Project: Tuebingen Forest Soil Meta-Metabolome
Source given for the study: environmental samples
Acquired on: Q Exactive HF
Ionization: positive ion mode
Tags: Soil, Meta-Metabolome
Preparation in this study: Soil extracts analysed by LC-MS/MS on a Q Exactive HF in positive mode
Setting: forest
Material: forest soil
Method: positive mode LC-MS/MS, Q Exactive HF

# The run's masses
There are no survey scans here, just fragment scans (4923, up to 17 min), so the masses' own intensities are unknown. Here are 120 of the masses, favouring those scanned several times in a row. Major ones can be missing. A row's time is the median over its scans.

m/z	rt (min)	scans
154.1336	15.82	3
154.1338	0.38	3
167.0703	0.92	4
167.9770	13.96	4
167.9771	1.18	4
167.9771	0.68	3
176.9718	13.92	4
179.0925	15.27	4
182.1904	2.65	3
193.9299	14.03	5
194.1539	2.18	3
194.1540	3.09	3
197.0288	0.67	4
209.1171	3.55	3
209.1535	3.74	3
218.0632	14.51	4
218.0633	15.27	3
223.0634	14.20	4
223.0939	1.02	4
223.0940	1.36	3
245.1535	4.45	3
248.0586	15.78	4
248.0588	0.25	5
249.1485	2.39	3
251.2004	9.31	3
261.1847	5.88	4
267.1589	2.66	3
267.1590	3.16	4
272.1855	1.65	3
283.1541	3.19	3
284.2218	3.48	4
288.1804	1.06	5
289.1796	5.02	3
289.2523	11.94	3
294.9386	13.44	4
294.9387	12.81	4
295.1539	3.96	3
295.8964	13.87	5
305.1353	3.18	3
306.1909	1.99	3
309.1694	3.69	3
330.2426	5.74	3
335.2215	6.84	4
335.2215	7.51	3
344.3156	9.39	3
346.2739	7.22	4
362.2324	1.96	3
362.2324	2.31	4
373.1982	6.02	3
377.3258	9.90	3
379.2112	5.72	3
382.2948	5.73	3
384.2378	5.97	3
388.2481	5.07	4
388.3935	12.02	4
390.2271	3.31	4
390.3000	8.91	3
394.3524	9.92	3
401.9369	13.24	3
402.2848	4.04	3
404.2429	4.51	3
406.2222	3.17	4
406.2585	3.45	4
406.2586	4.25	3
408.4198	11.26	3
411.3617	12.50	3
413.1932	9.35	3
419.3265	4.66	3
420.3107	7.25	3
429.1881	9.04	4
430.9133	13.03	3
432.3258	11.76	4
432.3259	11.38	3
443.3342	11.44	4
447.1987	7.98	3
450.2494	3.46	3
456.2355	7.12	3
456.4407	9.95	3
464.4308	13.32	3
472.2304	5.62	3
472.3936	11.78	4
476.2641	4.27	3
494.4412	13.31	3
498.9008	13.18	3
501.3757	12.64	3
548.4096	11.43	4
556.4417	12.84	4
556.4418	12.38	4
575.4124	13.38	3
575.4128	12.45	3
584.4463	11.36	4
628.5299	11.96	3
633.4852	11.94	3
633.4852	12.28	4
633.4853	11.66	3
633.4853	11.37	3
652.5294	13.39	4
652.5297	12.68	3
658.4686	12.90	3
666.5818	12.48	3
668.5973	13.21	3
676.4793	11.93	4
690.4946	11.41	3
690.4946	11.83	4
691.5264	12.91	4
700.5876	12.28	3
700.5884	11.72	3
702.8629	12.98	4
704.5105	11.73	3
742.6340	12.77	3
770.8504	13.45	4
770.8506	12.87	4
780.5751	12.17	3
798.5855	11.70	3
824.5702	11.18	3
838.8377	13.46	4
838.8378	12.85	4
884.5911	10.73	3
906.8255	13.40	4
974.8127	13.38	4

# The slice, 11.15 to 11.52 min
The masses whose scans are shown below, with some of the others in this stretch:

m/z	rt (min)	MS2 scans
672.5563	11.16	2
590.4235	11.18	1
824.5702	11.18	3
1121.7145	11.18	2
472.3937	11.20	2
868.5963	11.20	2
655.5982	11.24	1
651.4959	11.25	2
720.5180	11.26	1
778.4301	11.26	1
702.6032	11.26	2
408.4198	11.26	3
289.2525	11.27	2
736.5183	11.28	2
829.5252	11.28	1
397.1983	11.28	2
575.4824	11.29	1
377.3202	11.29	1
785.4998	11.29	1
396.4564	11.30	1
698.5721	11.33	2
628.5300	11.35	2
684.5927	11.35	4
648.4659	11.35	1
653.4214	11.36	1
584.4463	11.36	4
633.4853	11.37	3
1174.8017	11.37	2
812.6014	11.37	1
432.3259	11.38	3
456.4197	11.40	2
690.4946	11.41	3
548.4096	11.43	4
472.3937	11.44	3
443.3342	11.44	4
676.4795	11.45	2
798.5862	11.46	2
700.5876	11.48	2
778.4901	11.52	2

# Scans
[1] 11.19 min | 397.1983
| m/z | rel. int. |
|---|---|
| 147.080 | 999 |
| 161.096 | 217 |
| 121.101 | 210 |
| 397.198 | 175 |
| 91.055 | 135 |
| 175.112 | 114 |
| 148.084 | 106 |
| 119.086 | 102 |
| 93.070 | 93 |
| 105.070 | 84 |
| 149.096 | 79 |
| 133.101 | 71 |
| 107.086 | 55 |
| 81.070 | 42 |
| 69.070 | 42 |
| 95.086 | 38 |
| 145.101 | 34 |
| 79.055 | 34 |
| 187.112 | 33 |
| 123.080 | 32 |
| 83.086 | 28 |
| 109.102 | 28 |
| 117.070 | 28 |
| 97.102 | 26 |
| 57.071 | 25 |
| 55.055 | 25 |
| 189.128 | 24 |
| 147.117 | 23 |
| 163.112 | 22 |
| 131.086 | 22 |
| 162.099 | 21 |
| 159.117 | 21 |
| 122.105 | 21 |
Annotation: Likely formula C22H30O5 ([M+Na]+, ion C22H30NaO5+). Confidence 0.81.
Assigned peaks:
397.198 C22H30NaO5+ (precursor)
175.112 C12H15O+
161.096 C11H13O+
149.096 C10H13O+
119.086 C9H11+
107.086 C8H11+
105.070 C8H9+
93.070 C7H9+
91.055 C7H7+
81.070 C6H9+
69.070 C5H9+

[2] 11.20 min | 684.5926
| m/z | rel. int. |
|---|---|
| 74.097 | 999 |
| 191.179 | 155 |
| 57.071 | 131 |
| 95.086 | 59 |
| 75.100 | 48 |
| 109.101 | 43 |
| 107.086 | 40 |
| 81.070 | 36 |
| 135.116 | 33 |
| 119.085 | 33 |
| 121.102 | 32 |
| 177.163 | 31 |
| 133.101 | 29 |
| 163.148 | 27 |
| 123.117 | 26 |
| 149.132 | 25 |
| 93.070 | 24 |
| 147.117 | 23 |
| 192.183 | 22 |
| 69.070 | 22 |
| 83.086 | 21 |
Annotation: Tentative composition C44H78NO4+. Confidence 0.59.
Assigned peaks:
191.179 C14H23+
109.101 C8H13+
107.086 C8H11+
95.086 C7H11+
57.071 C4H9+

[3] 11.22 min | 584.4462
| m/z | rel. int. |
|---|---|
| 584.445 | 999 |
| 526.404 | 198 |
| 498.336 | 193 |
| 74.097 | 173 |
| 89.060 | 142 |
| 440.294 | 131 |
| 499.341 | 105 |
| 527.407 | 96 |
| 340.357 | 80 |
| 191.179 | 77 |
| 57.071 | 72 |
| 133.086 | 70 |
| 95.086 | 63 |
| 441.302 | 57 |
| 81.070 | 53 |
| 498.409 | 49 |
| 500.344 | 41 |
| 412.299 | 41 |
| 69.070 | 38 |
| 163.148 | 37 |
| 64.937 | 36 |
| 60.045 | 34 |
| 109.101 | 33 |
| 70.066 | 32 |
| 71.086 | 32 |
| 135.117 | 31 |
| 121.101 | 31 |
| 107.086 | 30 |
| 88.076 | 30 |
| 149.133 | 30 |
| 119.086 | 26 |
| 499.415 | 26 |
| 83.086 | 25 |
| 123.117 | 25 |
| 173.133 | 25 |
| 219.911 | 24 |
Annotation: Low-mass fragments fit 163.148 C12H19+, 149.133 C11H17+, 119.086 C9H11+, 109.101 C8H13+, 107.086 C8H11+, 95.086 C7H11+, 89.060 C4H9O2+, 88.076 C4H10NO+, 83.086 C6H11+, 81.070 C6H9+, 74.097 C4H12N+, 71.086 C5H11+, 70.066 C4H8N+, 69.070 C5H9+. Formula: undetermined. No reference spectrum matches.

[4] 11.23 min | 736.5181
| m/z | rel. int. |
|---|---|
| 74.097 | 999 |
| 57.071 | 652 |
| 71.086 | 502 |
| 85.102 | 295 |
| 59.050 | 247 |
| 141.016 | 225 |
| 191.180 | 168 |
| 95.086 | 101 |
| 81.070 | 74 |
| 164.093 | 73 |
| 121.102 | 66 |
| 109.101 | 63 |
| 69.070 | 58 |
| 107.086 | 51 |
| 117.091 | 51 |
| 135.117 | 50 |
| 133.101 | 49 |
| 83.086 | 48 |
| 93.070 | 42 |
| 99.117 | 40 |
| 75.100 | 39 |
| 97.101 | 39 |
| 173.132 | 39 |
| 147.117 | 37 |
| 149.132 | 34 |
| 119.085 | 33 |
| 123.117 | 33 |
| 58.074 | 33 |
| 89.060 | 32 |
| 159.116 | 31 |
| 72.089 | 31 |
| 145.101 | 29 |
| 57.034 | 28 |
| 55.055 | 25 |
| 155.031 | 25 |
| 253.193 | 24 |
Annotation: Low-mass fragments fit 164.093 C7H10N5+, 117.091 C6H13O2+, 109.101 C8H13+, 107.086 C8H11+, 95.086 C7H11+, 85.102 C6H13+, 81.070 C6H9+, 74.097 C4H12N+. Formula: undetermined. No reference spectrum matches.

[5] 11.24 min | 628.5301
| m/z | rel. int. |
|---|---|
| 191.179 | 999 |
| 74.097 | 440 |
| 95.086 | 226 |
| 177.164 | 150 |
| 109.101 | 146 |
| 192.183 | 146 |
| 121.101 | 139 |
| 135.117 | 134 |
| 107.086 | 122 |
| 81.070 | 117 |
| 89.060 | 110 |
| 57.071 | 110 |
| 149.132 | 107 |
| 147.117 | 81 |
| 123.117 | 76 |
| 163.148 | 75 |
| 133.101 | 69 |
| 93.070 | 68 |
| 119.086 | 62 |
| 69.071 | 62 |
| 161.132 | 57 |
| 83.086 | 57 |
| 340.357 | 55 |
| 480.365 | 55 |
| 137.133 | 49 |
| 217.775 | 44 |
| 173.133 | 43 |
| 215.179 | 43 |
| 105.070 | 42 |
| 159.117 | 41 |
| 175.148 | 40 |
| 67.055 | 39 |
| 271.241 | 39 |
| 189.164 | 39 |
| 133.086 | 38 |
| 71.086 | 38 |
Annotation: The ion is C40H70NO4+. Confidence 0.96.
Assigned peaks:
340.357 C22H46NO+
215.179 C16H23+
191.179 C14H23+
177.164 C13H21+
175.148 C13H19+
163.148 C12H19+
161.132 C12H17+
149.132 C11H17+
137.133 C10H17+
119.086 C9H11+
109.101 C8H13+
107.086 C8H11+
105.070 C8H9+
95.086 C7H11+
93.070 C7H9+
83.086 C6H11+
81.070 C6H9+
69.071 C5H9+
57.071 C4H9+

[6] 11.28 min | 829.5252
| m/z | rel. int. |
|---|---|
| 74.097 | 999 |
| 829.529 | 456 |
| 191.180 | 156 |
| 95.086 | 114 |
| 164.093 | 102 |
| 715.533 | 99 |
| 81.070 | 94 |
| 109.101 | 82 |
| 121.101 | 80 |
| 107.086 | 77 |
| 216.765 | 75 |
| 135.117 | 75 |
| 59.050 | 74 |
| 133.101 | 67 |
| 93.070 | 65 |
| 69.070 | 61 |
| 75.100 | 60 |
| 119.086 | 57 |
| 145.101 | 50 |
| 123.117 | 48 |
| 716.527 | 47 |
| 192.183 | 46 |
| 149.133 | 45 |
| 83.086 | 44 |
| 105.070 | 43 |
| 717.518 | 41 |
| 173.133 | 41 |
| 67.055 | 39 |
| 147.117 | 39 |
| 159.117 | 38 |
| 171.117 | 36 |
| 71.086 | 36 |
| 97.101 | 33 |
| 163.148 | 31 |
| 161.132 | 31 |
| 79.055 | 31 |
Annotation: Low-mass fragments fit 164.093 C7H10N5+, 119.086 C9H11+, 109.101 C8H13+, 107.086 C8H11+, 95.086 C7H11+, 93.070 C7H9+, 81.070 C6H9+, 74.097 C4H12N+, 69.070 C5H9+. Formula: undetermined. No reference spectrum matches.

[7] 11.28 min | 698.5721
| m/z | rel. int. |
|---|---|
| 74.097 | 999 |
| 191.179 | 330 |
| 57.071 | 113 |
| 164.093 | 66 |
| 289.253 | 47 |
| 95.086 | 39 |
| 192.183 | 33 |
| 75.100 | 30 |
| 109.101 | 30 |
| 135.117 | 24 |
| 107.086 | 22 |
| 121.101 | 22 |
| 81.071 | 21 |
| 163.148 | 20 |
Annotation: Ranked ion formulas (unconfirmed): C44H76NO5+, score 0.64. Under C44H76NO5+: assigned product ions: 289.253 C20H33O+, 191.179 C14H23+, 57.071 C4H9+. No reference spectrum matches.

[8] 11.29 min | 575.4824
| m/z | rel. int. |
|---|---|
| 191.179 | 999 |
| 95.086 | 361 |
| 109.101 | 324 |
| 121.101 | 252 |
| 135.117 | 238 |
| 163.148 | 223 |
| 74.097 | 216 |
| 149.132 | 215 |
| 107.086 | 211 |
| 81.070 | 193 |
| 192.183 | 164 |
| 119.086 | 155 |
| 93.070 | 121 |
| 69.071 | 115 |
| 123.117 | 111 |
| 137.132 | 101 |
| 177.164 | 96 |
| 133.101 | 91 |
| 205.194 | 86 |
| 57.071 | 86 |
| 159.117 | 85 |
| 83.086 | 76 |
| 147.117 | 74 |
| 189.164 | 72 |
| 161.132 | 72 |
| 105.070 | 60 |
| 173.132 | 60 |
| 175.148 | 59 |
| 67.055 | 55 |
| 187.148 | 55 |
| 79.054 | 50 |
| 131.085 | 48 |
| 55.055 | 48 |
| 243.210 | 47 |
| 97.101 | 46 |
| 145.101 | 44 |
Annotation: Tentative composition C40H63O2+. The call may need more than this one scan. Confidence 0.51.
Assigned peaks:
243.210 C18H27+
191.179 C14H23+
189.164 C14H21+
187.148 C14H19+
177.164 C13H21+
175.148 C13H19+
163.148 C12H19+
161.132 C12H17+
149.132 C11H17+
137.132 C10H17+
119.086 C9H11+
109.101 C8H13+
107.086 C8H11+
105.070 C8H9+
97.101 C7H13+
95.086 C7H11+
93.070 C7H9+
83.086 C6H11+
81.070 C6H9+
79.054 C6H7+
69.071 C5H9+
67.055 C5H7+
57.071 C4H9+
55.055 C4H7+

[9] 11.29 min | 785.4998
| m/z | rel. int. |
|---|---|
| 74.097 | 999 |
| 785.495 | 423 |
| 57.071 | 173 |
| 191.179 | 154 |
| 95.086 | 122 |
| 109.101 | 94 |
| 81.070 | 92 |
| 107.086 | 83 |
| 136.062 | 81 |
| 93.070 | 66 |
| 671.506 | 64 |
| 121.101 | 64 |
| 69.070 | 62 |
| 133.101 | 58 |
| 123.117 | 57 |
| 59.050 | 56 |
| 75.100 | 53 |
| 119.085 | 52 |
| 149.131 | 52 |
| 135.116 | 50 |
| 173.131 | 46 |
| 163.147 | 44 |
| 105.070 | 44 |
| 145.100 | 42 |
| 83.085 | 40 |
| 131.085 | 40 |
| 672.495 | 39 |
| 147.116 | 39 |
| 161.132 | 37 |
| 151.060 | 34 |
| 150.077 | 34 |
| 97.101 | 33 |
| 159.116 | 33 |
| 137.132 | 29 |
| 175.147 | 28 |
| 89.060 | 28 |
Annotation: Low-mass fragments fit 136.062 C5H6N5+, 109.101 C8H13+, 107.086 C8H11+, 95.086 C7H11+, 93.070 C7H9+, 81.070 C6H9+, 74.097 C4H12N+, 69.070 C5H9+. Formula: undetermined. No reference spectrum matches.

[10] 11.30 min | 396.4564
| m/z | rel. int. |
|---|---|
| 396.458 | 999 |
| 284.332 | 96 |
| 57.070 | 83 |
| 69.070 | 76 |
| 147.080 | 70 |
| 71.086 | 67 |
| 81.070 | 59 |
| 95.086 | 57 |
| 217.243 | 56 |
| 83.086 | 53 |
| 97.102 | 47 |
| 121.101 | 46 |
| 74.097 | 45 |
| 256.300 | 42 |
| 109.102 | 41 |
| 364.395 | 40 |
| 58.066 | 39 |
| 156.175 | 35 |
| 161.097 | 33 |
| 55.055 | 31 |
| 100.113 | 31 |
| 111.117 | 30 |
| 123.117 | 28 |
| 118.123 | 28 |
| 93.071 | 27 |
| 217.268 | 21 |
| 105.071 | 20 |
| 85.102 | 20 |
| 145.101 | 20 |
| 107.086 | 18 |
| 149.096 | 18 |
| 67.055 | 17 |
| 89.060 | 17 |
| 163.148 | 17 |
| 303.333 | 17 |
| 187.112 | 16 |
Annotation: Low-mass fragments fit 156.175 C10H22N+, 149.096 C10H13O+, 111.117 C8H15+, 109.102 C8H13+, 100.113 C6H14N+, 97.102 C7H13+, 95.086 C7H11+, 85.102 C6H13+, 81.070 C6H9+, 69.070 C5H9+, 57.070 C4H9+. Ranked ion formulas (unconfirmed): C27H58N+, score 0.49. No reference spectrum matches.

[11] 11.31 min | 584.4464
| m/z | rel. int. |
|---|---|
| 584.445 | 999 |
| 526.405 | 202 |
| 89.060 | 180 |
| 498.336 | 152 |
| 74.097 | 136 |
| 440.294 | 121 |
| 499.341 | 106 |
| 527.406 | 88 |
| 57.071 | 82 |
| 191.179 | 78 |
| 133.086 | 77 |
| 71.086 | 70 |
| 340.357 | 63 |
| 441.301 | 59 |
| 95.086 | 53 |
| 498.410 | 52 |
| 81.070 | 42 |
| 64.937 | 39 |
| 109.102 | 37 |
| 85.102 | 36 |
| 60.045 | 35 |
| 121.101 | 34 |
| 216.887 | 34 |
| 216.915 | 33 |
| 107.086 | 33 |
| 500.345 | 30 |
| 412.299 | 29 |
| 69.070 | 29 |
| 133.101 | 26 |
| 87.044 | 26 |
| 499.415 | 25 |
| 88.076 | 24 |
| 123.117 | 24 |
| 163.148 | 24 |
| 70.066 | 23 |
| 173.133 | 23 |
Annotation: Low-mass fragments fit 163.148 C12H19+, 109.102 C8H13+, 107.086 C8H11+, 95.086 C7H11+, 89.060 C4H9O2+, 88.076 C4H10NO+, 87.044 C4H7O2+, 85.102 C6H13+, 81.070 C6H9+, 74.097 C4H12N+, 70.066 C4H8N+, 69.070 C5H9+. Formula: undetermined. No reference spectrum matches.

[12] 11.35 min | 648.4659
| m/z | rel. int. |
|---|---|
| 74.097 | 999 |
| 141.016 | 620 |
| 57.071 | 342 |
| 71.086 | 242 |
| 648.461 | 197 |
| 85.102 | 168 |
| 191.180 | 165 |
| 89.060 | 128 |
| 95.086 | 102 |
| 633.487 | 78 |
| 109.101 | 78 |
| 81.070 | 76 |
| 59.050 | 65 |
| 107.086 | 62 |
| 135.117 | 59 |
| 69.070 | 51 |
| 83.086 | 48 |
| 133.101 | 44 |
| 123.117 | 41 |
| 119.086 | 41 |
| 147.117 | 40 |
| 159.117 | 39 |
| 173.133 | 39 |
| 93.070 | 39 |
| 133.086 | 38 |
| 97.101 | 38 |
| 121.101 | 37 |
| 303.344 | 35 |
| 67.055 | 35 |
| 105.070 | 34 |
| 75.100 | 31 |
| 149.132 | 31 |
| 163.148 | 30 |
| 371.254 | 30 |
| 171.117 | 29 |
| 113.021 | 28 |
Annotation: Low-mass fragments fit 109.101 C8H13+, 107.086 C8H11+, 95.086 C7H11+, 89.060 C4H9O2+, 85.102 C6H13+, 81.070 C6H9+, 74.097 C4H12N+, 69.070 C5H9+. Formula: undetermined. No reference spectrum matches.

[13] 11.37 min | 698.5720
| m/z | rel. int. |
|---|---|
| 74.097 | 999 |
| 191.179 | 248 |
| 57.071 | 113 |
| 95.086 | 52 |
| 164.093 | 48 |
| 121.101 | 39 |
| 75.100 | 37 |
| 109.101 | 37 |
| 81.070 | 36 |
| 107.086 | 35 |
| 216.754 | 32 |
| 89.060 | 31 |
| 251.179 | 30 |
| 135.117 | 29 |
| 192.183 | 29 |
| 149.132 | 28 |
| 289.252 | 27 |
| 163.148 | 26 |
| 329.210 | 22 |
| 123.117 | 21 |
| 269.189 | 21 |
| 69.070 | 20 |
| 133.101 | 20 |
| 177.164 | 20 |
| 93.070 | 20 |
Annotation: Low-mass fragments fit 95.086 C7H11+, 74.097 C4H12N+. Formula: undetermined. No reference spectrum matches.

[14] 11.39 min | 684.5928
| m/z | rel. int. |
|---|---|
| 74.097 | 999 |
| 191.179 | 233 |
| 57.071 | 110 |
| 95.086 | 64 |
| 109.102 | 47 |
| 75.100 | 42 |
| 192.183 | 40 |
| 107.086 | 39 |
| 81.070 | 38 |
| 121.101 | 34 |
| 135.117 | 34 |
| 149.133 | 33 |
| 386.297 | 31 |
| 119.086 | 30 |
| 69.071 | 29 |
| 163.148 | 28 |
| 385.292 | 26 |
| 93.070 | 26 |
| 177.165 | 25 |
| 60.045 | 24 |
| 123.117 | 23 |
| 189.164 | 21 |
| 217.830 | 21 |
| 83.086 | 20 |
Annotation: Tentative composition C44H78NO4+. Confidence 0.59.
Assigned peaks:
191.179 C14H23+
109.102 C8H13+
95.086 C7H11+
57.071 C4H9+

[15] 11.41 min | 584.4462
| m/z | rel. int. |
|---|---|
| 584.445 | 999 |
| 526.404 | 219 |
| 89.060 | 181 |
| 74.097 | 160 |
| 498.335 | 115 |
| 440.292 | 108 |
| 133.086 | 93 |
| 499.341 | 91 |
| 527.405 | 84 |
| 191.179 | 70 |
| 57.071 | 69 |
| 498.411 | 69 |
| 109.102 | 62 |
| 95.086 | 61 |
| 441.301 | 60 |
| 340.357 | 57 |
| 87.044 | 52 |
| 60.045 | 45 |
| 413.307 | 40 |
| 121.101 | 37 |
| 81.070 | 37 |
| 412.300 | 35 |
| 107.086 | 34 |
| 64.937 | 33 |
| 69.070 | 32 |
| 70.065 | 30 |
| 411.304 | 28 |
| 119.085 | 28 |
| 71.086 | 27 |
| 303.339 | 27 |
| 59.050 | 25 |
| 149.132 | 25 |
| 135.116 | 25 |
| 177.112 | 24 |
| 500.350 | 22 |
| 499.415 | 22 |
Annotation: Low-mass fragments fit 149.132 C11H17+, 119.085 C9H11+, 109.102 C8H13+, 107.086 C8H11+, 95.086 C7H11+, 89.060 C4H9O2+, 87.044 C4H7O2+, 81.070 C6H9+, 71.086 C5H11+, 70.065 C4H8N+, 69.070 C5H9+. Formula: undetermined. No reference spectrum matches.

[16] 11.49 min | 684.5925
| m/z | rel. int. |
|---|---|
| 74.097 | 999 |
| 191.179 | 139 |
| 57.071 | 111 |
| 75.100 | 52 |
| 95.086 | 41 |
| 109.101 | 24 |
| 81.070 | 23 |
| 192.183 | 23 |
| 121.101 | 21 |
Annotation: Tentative composition C44H78NO4+. Confidence 0.59.
Assigned peaks:
191.179 C14H23+
95.086 C7H11+
57.071 C4H9+

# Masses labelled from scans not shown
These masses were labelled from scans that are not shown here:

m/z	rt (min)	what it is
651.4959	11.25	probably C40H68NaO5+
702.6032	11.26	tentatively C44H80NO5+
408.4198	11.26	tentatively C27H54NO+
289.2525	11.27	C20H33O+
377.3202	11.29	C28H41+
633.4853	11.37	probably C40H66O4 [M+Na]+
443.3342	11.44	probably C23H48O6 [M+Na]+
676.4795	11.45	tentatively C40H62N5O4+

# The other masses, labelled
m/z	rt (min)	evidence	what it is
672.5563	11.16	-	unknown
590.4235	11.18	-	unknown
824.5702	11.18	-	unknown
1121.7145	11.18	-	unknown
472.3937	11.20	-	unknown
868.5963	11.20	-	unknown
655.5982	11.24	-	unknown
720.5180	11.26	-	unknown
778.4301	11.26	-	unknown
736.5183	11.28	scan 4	unknown
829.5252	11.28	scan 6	unknown
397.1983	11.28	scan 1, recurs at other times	probably C22H30O5 [M+Na]+ (perhaps background, or a peak's tail)
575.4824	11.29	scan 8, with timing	probably [M+H-2H2O]+ of the molecule that gives 633.4853 (C40H66O4)
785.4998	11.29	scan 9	unknown
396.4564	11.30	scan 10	unknown
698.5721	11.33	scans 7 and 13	unknown
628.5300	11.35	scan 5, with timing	probably [M+NH4]+ of the molecule that gives 633.4853 (C40H66O4)
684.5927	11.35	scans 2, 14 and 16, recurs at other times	tentatively C44H78NO4+ (perhaps background, or a peak's tail)
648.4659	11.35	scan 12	unknown
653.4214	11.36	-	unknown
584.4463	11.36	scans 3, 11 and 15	unknown
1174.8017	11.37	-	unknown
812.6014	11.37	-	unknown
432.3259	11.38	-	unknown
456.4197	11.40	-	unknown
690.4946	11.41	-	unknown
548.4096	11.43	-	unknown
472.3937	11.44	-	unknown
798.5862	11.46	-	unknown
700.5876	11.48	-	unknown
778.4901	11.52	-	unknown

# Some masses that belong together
- At 11.37 min, 3 masses probably come from one molecule, C40H66O4: 633.4853 [M+Na]+, 628.5300 [M+NH4]+ and 575.4824 [M+H-2H2O]+.